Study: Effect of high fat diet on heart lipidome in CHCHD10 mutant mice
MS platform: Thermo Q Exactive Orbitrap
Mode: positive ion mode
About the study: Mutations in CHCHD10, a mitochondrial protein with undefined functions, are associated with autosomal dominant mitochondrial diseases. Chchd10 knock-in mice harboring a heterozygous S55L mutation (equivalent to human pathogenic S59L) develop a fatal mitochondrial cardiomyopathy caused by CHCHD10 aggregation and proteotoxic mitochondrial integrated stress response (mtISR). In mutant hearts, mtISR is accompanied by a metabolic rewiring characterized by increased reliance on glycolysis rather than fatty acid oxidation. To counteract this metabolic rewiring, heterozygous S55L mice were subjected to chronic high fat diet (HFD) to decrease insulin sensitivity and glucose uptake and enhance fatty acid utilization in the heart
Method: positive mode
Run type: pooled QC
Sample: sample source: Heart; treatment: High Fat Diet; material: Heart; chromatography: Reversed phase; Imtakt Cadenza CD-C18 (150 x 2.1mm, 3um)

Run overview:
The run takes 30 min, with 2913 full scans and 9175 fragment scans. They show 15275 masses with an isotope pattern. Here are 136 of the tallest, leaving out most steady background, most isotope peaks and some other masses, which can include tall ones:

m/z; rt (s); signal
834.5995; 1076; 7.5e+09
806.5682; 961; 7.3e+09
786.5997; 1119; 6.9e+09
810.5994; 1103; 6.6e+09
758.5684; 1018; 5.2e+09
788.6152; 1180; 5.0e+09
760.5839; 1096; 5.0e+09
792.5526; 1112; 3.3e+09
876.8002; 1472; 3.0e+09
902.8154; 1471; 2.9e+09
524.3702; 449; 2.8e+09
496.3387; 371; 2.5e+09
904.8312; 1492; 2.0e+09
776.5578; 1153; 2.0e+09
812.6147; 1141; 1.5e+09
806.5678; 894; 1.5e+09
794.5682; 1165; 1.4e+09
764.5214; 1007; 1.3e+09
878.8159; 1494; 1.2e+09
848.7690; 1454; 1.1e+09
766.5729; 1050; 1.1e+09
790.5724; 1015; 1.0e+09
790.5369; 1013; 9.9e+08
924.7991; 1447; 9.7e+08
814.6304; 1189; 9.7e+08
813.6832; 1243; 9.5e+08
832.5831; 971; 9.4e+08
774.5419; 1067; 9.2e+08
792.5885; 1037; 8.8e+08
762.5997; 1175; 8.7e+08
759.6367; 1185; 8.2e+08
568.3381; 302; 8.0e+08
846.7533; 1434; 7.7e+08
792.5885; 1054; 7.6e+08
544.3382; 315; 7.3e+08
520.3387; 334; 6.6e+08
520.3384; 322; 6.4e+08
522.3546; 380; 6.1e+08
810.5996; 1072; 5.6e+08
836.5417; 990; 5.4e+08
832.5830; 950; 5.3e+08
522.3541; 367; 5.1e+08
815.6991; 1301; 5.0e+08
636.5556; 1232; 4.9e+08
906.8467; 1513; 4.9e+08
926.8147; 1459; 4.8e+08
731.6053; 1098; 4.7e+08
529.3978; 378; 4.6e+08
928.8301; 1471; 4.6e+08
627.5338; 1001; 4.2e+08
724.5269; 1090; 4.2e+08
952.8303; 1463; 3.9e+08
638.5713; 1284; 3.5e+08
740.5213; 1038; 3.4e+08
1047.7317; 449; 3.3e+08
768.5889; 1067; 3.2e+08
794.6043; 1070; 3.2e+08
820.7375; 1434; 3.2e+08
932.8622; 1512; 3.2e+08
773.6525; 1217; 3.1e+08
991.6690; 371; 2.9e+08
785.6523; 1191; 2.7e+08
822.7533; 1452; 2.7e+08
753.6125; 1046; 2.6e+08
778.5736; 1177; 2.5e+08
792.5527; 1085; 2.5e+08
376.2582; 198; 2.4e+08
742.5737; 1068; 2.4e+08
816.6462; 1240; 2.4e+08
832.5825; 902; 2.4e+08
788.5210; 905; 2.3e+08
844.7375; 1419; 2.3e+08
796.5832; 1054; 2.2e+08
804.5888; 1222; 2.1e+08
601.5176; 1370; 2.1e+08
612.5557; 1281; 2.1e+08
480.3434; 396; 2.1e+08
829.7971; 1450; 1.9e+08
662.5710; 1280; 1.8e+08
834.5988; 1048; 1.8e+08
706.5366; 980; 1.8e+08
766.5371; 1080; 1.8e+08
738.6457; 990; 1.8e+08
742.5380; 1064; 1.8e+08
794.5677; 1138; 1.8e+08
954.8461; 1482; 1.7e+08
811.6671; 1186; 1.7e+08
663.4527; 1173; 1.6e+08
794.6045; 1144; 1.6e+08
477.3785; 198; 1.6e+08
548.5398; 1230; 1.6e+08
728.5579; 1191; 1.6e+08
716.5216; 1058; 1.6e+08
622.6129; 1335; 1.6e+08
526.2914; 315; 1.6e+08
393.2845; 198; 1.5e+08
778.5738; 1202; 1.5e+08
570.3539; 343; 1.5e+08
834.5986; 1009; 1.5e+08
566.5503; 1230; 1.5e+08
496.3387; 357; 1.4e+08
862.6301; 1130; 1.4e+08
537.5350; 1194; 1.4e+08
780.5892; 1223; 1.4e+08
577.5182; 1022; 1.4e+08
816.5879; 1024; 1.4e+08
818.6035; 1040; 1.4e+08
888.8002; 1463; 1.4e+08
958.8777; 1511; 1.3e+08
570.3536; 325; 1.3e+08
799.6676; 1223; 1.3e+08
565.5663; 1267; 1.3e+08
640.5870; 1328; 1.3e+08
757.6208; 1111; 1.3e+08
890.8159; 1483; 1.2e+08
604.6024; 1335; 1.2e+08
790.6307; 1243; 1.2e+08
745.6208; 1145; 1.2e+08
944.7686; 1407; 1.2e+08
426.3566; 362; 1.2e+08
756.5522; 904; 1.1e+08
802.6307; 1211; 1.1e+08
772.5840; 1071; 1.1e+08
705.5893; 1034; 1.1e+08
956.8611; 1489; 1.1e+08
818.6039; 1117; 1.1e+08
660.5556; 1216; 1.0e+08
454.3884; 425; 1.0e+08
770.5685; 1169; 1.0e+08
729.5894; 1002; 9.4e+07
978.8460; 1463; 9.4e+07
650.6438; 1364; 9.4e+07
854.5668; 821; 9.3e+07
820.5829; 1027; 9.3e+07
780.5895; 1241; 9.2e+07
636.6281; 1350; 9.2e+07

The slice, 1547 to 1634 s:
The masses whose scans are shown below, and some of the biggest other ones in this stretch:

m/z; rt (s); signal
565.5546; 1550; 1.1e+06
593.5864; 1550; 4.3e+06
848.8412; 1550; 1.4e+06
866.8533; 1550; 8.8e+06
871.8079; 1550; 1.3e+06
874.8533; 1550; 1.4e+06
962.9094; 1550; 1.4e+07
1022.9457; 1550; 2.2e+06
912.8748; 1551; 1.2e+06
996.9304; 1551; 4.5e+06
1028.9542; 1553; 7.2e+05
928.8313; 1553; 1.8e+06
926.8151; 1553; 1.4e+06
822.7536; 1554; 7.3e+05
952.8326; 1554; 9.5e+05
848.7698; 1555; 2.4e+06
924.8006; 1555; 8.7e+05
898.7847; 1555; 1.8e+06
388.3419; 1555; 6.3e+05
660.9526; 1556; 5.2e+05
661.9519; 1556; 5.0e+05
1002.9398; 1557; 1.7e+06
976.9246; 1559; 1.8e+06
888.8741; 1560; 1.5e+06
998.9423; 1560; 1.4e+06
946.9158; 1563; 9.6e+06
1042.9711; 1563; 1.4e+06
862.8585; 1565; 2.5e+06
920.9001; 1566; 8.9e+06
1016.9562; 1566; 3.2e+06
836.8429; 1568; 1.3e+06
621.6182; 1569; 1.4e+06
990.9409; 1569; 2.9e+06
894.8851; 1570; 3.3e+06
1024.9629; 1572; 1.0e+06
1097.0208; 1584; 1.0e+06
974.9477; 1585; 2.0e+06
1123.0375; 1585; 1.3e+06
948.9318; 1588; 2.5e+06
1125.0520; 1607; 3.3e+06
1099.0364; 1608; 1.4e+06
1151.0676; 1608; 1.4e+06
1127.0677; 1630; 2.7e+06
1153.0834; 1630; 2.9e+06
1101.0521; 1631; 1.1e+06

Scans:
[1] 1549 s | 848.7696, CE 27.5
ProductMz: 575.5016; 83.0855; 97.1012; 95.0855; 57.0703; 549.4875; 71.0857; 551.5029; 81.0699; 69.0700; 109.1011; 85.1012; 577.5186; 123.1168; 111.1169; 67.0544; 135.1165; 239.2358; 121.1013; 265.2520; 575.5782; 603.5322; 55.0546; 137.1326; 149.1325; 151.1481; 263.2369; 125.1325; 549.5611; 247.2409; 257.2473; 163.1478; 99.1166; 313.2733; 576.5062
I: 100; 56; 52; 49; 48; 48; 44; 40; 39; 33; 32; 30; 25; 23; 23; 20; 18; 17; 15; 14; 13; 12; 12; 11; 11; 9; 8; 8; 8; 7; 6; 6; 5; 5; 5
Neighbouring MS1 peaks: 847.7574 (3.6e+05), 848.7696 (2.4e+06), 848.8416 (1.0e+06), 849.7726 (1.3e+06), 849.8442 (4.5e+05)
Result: [M+NH4]+ of TG 50:2, C53H98O6 (rule-based lipid annotation). Sum composition; the individual chains are not resolved.
Assigned peaks:
55.0546 = C4H7+
57.0703 = C4H9+
67.0544 = C5H7+
69.0700 = C5H9+
71.0857 = C5H11+
81.0699 = C6H9+
83.0855 = C6H11+
85.1012 = C6H13+
95.0855 = C7H11+
97.1012 = C7H13+
99.1166 = C7H15+
109.1011 = C8H13+
111.1169 = C8H15+
121.1013 = C9H13+
123.1168 = C9H15+
125.1325 = C9H17+
135.1165 = C10H15+
137.1326 = C10H17+
149.1325 = C11H17+
151.1481 = C11H19+
163.1478 = C12H19+
239.2358 = C16H31O+
247.2409 = C18H31+
257.2473 = C16H33O2+
263.2369 = C18H31O+
265.2520 = C18H33O+
313.2733 = C19H37O3+
549.4875 = C35H65O4+
549.5611 = C37H73O2+
551.5029 = C35H67O4+
575.5016 = C37H67O4+
575.5782 = C39H75O2+
577.5186 = C37H69O4+
603.5322 = C39H71O4+

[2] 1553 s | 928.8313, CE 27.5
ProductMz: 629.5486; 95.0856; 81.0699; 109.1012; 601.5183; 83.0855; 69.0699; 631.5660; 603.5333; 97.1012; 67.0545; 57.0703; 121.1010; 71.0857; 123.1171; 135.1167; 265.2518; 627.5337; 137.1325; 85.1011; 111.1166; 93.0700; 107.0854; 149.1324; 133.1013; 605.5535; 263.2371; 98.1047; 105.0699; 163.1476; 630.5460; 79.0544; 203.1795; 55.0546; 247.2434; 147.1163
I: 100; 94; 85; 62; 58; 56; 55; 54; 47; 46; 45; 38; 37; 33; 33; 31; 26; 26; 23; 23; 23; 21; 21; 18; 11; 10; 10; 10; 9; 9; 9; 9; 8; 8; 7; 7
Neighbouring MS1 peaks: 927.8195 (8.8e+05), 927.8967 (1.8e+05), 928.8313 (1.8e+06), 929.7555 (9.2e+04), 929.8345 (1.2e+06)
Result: triacylglycerol; TG 56:4; C59H106O6; [M+NH4]+. Only the total of carbons and double bonds is known.
Assigned peaks:
55.0546 = C4H7+
57.0703 = C4H9+
67.0545 = C5H7+
69.0699 = C5H9+
71.0857 = C5H11+
79.0544 = C6H7+
81.0699 = C6H9+
83.0855 = C6H11+
85.1011 = C6H13+
93.0700 = C7H9+
95.0856 = C7H11+
97.1012 = C7H13+
105.0699 = C8H9+
107.0854 = C8H11+
109.1012 = C8H13+
111.1166 = C8H15+
121.1010 = C9H13+
123.1171 = C9H15+
133.1013 = C10H13+
135.1167 = C10H15+
137.1325 = C10H17+
147.1163 = C11H15+
149.1324 = C11H17+
163.1476 = C12H19+
203.1795 = C15H23+
263.2371 = C18H31O+
265.2518 = C18H33O+
601.5183 = C39H69O4+
603.5333 = C39H71O4+
627.5337 = C41H71O4+
629.5486 = C41H73O4+
630.5460 = C40H72NO4+
631.5660 = C41H75O4+

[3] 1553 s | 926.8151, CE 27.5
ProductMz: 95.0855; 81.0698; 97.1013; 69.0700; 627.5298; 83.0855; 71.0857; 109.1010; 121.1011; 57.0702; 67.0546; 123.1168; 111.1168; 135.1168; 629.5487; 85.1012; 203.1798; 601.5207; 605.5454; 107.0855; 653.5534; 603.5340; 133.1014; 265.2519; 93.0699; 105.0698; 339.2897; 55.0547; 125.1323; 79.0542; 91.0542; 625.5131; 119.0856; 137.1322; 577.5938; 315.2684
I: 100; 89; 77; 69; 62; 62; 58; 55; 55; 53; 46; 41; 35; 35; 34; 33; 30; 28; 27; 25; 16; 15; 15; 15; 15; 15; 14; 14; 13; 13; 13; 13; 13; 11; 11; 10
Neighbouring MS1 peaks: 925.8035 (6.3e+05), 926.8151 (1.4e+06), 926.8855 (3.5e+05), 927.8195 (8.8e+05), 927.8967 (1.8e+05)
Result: [M+NH4]+ of TG 56:5, C59H104O6 (rule-based lipid annotation).
Assigned peaks:
55.0547 = C4H7+
57.0702 = C4H9+
67.0546 = C5H7+
69.0700 = C5H9+
71.0857 = C5H11+
79.0542 = C6H7+
81.0698 = C6H9+
83.0855 = C6H11+
85.1012 = C6H13+
91.0542 = C7H7+
93.0699 = C7H9+
95.0855 = C7H11+
97.1013 = C7H13+
105.0698 = C8H9+
107.0855 = C8H11+
109.1010 = C8H13+
111.1168 = C8H15+
119.0856 = C9H11+
121.1011 = C9H13+
123.1168 = C9H15+
125.1323 = C9H17+
133.1014 = C10H13+
135.1168 = C10H15+
137.1322 = C10H17+
203.1798 = C15H23+
265.2519 = C18H33O+
315.2684 = C22H35O+
339.2897 = C21H39O3+
577.5938 = C39H77O2+
601.5207 = C39H69O4+
603.5340 = C39H71O4+
629.5487 = C41H73O4+

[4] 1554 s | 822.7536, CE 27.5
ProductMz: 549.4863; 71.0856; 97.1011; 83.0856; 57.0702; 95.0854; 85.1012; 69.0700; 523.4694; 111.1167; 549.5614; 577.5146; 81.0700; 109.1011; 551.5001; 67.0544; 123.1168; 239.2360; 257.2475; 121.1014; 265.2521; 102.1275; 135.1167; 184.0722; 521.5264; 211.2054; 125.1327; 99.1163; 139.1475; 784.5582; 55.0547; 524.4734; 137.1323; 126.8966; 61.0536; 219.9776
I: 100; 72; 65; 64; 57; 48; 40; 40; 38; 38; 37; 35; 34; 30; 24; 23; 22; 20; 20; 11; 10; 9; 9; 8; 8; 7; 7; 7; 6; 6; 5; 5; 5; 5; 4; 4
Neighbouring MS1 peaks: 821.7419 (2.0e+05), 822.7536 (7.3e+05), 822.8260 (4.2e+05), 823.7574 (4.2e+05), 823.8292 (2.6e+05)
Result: [M+NH4]+ of TG 48:1, C51H96O6 (rule-based lipid annotation).
Assigned peaks:
55.0547 = C4H7+
57.0702 = C4H9+
67.0544 = C5H7+
69.0700 = C5H9+
71.0856 = C5H11+
81.0700 = C6H9+
83.0856 = C6H11+
85.1012 = C6H13+
95.0854 = C7H11+
97.1011 = C7H13+
99.1163 = C7H15+
102.1275 = C6H16N+
109.1011 = C8H13+
111.1167 = C8H15+
121.1014 = C9H13+
123.1168 = C9H15+
125.1327 = C9H17+
135.1167 = C10H15+
137.1323 = C10H17+
139.1475 = C10H19+
211.2054 = C14H27O+
239.2360 = C16H31O+
257.2475 = C16H33O2+
265.2521 = C18H33O+
523.4694 = C33H63O4+
549.4863 = C35H65O4+
549.5614 = C37H73O2+

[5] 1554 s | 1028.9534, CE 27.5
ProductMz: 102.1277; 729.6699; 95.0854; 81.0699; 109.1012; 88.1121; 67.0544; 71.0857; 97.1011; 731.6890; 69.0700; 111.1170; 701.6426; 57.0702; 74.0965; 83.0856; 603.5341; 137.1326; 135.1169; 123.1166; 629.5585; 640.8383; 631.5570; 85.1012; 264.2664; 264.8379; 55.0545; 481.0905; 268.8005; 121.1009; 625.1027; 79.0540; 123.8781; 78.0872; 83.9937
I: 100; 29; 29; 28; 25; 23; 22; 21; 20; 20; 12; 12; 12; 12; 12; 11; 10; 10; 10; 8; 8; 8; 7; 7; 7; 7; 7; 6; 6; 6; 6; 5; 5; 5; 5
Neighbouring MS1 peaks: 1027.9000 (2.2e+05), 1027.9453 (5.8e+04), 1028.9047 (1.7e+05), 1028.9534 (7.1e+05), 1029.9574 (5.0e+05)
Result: Composition C66H126NO6+; not identified further. Likely class: Glycerolipids.
Assigned peaks:
55.0545 = C4H7+
57.0702 = C4H9+
67.0544 = C5H7+
69.0700 = C5H9+
71.0857 = C5H11+
79.0540 = C6H7+
81.0699 = C6H9+
83.0856 = C6H11+
85.1012 = C6H13+
95.0854 = C7H11+
97.1011 = C7H13+
109.1012 = C8H13+
111.1170 = C8H15+
121.1009 = C9H13+
123.1166 = C9H15+
135.1169 = C10H15+
137.1326 = C10H17+
603.5341 = C39H71O4+
701.6426 = C46H85O4+
731.6890 = C48H91O4+

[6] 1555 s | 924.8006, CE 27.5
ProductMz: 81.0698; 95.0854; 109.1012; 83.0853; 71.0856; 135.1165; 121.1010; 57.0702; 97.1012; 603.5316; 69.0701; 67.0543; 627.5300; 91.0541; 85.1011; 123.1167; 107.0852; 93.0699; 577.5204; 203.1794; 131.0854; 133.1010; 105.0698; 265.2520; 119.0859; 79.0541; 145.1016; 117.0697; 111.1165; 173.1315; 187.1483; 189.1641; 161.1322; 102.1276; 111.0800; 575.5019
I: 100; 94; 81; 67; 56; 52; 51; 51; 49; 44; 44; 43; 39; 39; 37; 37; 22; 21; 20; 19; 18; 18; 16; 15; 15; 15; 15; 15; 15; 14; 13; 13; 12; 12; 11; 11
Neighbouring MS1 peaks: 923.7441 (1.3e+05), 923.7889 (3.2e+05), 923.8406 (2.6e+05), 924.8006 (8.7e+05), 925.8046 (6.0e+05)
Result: Composition C59H106NO6+; not identified further. Likely class: Glycerolipids.
Assigned peaks:
57.0702 = C4H9+
67.0543 = C5H7+
69.0701 = C5H9+
71.0856 = C5H11+
79.0541 = C6H7+
81.0698 = C6H9+
83.0853 = C6H11+
85.1011 = C6H13+
91.0541 = C7H7+
93.0699 = C7H9+
95.0854 = C7H11+
97.1012 = C7H13+
105.0698 = C8H9+
107.0852 = C8H11+
109.1012 = C8H13+
111.0800 = C7H11O+
111.1165 = C8H15+
117.0697 = C9H9+
119.0859 = C9H11+
121.1010 = C9H13+
123.1167 = C9H15+
131.0854 = C10H11+
133.1010 = C10H13+
135.1165 = C10H15+
145.1016 = C11H13+
161.1322 = C12H17+
173.1315 = C13H17+
187.1483 = C14H19+
189.1641 = C14H21+
203.1794 = C15H23+
265.2520 = C18H33O+
575.5019 = C37H67O4+
577.5204 = C37H69O4+
603.5316 = C39H71O4+

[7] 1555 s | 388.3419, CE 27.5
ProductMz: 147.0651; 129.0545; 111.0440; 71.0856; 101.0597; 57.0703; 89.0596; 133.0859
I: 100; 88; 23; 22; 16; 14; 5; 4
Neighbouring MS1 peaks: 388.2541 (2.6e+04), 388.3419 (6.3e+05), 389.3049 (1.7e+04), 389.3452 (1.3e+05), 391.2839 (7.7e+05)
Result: Composition C22H46NO4+; not identified further. Likely class: Fatty Acyls.
Assigned peaks:
57.0703 = C4H9+
71.0856 = C5H11+
101.0597 = C5H9O2+
111.0440 = C6H7O2+
129.0545 = C6H9O3+
147.0651 = C6H11O4+

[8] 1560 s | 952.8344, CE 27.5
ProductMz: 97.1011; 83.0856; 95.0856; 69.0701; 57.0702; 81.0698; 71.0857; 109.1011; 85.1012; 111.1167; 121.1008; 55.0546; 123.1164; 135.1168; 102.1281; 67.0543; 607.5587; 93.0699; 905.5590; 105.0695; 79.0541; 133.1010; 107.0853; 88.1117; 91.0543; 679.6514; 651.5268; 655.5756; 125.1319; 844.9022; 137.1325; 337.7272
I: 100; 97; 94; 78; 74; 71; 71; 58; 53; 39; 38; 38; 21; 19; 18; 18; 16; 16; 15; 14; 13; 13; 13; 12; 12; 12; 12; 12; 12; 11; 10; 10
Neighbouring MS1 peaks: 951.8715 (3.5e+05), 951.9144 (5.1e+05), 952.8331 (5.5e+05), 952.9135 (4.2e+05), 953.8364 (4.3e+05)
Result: Best ion formula, uncertain: C61H110NO6+.
Assigned peaks:
55.0546 = C4H7+
57.0702 = C4H9+
67.0543 = C5H7+
69.0701 = C5H9+
71.0857 = C5H11+
79.0541 = C6H7+
81.0698 = C6H9+
83.0856 = C6H11+
85.1012 = C6H13+
91.0543 = C7H7+
93.0699 = C7H9+
95.0856 = C7H11+
97.1011 = C7H13+
105.0695 = C8H9+
107.0853 = C8H11+
109.1011 = C8H13+
111.1167 = C8H15+
121.1008 = C9H13+
123.1164 = C9H15+
125.1319 = C9H17+
133.1010 = C10H13+
135.1168 = C10H15+
137.1325 = C10H17+

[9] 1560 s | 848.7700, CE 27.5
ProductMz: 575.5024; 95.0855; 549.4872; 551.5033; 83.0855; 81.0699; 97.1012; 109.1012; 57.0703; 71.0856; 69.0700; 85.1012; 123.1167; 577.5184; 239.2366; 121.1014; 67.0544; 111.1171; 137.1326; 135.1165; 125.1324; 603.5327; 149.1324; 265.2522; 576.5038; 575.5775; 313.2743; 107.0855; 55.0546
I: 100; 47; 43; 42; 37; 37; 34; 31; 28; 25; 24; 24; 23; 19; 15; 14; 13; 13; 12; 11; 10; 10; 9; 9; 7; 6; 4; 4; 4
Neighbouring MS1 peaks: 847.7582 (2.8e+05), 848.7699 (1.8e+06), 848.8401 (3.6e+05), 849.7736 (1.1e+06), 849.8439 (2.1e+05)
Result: triacylglycerol; TG 50:2; C53H98O6; [M+NH4]+. Sum composition; the individual chains are not resolved.
Assigned peaks:
55.0546 = C4H7+
57.0703 = C4H9+
67.0544 = C5H7+
69.0700 = C5H9+
71.0856 = C5H11+
81.0699 = C6H9+
83.0855 = C6H11+
85.1012 = C6H13+
95.0855 = C7H11+
97.1012 = C7H13+
107.0855 = C8H11+
109.1012 = C8H13+
111.1171 = C8H15+
121.1014 = C9H13+
123.1167 = C9H15+
125.1324 = C9H17+
135.1165 = C10H15+
137.1326 = C10H17+
149.1324 = C11H17+
239.2366 = C16H31O+
265.2522 = C18H33O+
313.2743 = C19H37O3+
549.4872 = C35H65O4+
551.5033 = C35H67O4+
575.5024 = C37H67O4+
575.5775 = C39H75O2+
577.5184 = C37H69O4+
603.5327 = C39H71O4+

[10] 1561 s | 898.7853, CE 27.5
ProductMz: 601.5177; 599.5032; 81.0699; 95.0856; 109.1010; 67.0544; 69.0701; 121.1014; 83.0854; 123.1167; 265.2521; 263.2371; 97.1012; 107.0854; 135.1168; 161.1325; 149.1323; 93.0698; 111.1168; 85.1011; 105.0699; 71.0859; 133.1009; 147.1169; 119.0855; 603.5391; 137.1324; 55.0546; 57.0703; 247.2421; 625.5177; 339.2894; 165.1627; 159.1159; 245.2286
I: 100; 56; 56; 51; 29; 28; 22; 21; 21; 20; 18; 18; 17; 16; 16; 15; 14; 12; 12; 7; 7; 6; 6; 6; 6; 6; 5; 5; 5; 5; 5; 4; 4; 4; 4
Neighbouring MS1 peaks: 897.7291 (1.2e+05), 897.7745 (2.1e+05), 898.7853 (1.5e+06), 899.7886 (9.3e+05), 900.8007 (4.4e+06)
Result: Best ion formula, uncertain: C57H104NO6+.
Assigned peaks:
55.0546 = C4H7+
57.0703 = C4H9+
67.0544 = C5H7+
69.0701 = C5H9+
71.0859 = C5H11+
81.0699 = C6H9+
83.0854 = C6H11+
85.1011 = C6H13+
93.0698 = C7H9+
95.0856 = C7H11+
97.1012 = C7H13+
105.0699 = C8H9+
107.0854 = C8H11+
109.1010 = C8H13+
111.1168 = C8H15+
119.0855 = C9H11+
121.1014 = C9H13+
123.1167 = C9H15+
133.1009 = C10H13+
135.1168 = C10H15+
137.1324 = C10H17+
147.1169 = C11H15+
149.1323 = C11H17+
159.1159 = C12H15+
161.1325 = C12H17+
165.1627 = C12H21+
247.2421 = C18H31+
263.2371 = C18H31O+
265.2521 = C18H33O+
339.2894 = C21H39O3+
599.5032 = C39H67O4+
601.5177 = C39H69O4+
625.5177 = C41H69O4+

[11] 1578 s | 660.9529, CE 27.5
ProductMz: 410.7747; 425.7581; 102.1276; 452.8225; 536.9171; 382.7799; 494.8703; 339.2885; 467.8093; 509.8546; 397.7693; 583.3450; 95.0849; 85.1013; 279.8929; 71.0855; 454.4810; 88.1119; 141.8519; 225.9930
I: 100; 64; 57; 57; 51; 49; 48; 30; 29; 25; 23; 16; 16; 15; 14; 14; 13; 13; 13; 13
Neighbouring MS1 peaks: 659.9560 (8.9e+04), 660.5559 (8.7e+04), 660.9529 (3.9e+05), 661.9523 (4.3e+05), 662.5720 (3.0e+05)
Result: Likely inorganic or metal-containing ion.

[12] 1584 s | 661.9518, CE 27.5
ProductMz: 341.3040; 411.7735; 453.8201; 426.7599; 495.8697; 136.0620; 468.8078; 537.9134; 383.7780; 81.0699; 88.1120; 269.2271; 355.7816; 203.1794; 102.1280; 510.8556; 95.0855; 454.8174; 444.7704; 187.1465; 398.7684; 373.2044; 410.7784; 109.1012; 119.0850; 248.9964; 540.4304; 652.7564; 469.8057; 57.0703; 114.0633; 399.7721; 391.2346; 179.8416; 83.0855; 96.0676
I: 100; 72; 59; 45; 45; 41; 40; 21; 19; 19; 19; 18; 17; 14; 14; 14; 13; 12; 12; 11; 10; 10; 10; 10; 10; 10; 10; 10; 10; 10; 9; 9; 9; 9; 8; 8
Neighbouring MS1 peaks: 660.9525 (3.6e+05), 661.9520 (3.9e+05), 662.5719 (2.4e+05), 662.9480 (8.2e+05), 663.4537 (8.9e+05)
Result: Low-mass fragments fit 119.0850 C9H11+, 109.1012 C8H13+, 102.1280 C6H16N+, 95.0855 C7H11+, 88.1120 C5H14N+, 83.0855 C6H11+, 81.0699 C6H9+, 57.0703 C4H9+.

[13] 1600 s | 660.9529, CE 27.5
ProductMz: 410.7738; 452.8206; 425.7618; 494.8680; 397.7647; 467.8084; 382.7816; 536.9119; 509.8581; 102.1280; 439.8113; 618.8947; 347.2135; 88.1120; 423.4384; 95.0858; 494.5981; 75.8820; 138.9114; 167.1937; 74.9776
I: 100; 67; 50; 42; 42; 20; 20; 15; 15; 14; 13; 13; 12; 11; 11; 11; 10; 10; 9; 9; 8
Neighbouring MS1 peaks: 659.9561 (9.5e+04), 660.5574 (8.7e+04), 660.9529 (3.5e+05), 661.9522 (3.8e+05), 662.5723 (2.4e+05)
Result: Likely inorganic or metal-containing ion.

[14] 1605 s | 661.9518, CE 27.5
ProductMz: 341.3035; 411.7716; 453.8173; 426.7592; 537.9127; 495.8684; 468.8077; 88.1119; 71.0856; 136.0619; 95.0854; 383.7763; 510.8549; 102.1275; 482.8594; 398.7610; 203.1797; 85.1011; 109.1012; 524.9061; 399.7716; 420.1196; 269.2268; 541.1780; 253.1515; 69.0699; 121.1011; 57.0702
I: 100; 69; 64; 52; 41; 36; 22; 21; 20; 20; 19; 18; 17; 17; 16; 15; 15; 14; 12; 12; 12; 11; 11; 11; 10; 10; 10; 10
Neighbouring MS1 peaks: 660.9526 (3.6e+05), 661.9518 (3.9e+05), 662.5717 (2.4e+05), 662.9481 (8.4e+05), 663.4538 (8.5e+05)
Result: Low-mass fragments fit 121.1011 C9H13+, 109.1012 C8H13+, 102.1275 C6H16N+, 95.0854 C7H11+, 88.1119 C5H14N+, 85.1011 C6H13+, 71.0856 C5H11+, 69.0699 C5H9+, 57.0702 C4H9+.

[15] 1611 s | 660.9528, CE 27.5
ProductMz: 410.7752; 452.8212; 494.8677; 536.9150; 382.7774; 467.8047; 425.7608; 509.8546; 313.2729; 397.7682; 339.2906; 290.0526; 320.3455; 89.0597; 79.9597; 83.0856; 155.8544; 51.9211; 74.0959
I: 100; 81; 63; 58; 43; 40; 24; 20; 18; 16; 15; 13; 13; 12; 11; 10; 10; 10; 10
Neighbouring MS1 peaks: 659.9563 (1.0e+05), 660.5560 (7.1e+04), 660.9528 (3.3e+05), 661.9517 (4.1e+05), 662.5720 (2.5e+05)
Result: Likely inorganic or metal-containing ion.

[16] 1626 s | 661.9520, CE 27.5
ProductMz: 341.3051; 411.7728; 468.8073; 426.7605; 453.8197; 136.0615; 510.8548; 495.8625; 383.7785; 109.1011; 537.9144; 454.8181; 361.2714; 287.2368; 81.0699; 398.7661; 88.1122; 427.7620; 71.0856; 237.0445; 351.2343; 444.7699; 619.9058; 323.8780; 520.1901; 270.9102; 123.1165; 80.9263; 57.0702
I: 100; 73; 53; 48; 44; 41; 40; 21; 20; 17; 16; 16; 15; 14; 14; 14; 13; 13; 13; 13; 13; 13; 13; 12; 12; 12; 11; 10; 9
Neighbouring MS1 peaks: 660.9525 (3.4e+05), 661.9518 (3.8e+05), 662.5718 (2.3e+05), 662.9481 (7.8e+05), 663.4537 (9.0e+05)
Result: Precursor loses C3H6 to 619.9058. Low-mass fragments fit 136.0615 C5H6N5+, 123.1165 C9H15+, 109.1011 C8H13+, 88.1122 C5H14N+, 81.0699 C6H9+, 71.0856 C5H11+, 57.0702 C4H9+.

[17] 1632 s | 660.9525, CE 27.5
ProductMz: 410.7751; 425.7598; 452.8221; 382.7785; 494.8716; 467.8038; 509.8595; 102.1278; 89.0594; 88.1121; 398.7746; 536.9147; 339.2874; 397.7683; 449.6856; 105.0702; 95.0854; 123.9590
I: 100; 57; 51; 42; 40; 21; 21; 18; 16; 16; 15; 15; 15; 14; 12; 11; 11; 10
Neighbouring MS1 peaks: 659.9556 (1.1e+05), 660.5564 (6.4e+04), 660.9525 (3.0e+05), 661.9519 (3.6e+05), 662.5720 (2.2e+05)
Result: Likely inorganic or metal-containing ion.

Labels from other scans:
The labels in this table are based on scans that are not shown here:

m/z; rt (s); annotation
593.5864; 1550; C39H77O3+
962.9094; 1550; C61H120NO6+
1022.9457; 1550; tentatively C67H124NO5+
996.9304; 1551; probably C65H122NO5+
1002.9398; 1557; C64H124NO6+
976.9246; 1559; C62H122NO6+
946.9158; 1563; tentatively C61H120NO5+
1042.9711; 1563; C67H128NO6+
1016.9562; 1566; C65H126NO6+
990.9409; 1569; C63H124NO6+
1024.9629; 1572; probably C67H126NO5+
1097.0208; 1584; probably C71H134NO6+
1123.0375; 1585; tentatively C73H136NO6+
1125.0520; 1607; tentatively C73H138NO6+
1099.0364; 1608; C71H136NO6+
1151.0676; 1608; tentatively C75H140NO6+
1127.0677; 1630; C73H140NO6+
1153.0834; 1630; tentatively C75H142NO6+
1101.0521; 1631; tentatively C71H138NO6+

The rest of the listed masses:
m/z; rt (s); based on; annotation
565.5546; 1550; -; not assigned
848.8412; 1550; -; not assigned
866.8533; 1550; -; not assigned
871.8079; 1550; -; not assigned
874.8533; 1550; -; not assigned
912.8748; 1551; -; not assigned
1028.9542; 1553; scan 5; C66H126NO6+
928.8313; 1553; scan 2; TG 56:4, C59H106O6 [M+NH4]+
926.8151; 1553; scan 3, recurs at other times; TG 56:5, C59H104O6 [M+NH4]+ (perhaps background, or a peak's tail)
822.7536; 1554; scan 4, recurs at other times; TG 48:1, C51H96O6 [M+NH4]+ (perhaps background, or a peak's tail)
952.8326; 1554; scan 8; tentatively C61H110NO6+
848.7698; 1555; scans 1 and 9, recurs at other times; TG 50:2, C53H98O6 [M+NH4]+ (perhaps background, or a peak's tail)
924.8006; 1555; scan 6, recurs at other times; C59H106NO6+ (perhaps background, or a peak's tail)
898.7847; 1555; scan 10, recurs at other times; tentatively C57H104NO6+ (perhaps background, or a peak's tail)
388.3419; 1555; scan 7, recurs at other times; C22H46NO4+ (perhaps background, or a peak's tail)
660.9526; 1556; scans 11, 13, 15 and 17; probably an inorganic or metal-containing ion
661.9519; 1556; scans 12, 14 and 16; not assigned
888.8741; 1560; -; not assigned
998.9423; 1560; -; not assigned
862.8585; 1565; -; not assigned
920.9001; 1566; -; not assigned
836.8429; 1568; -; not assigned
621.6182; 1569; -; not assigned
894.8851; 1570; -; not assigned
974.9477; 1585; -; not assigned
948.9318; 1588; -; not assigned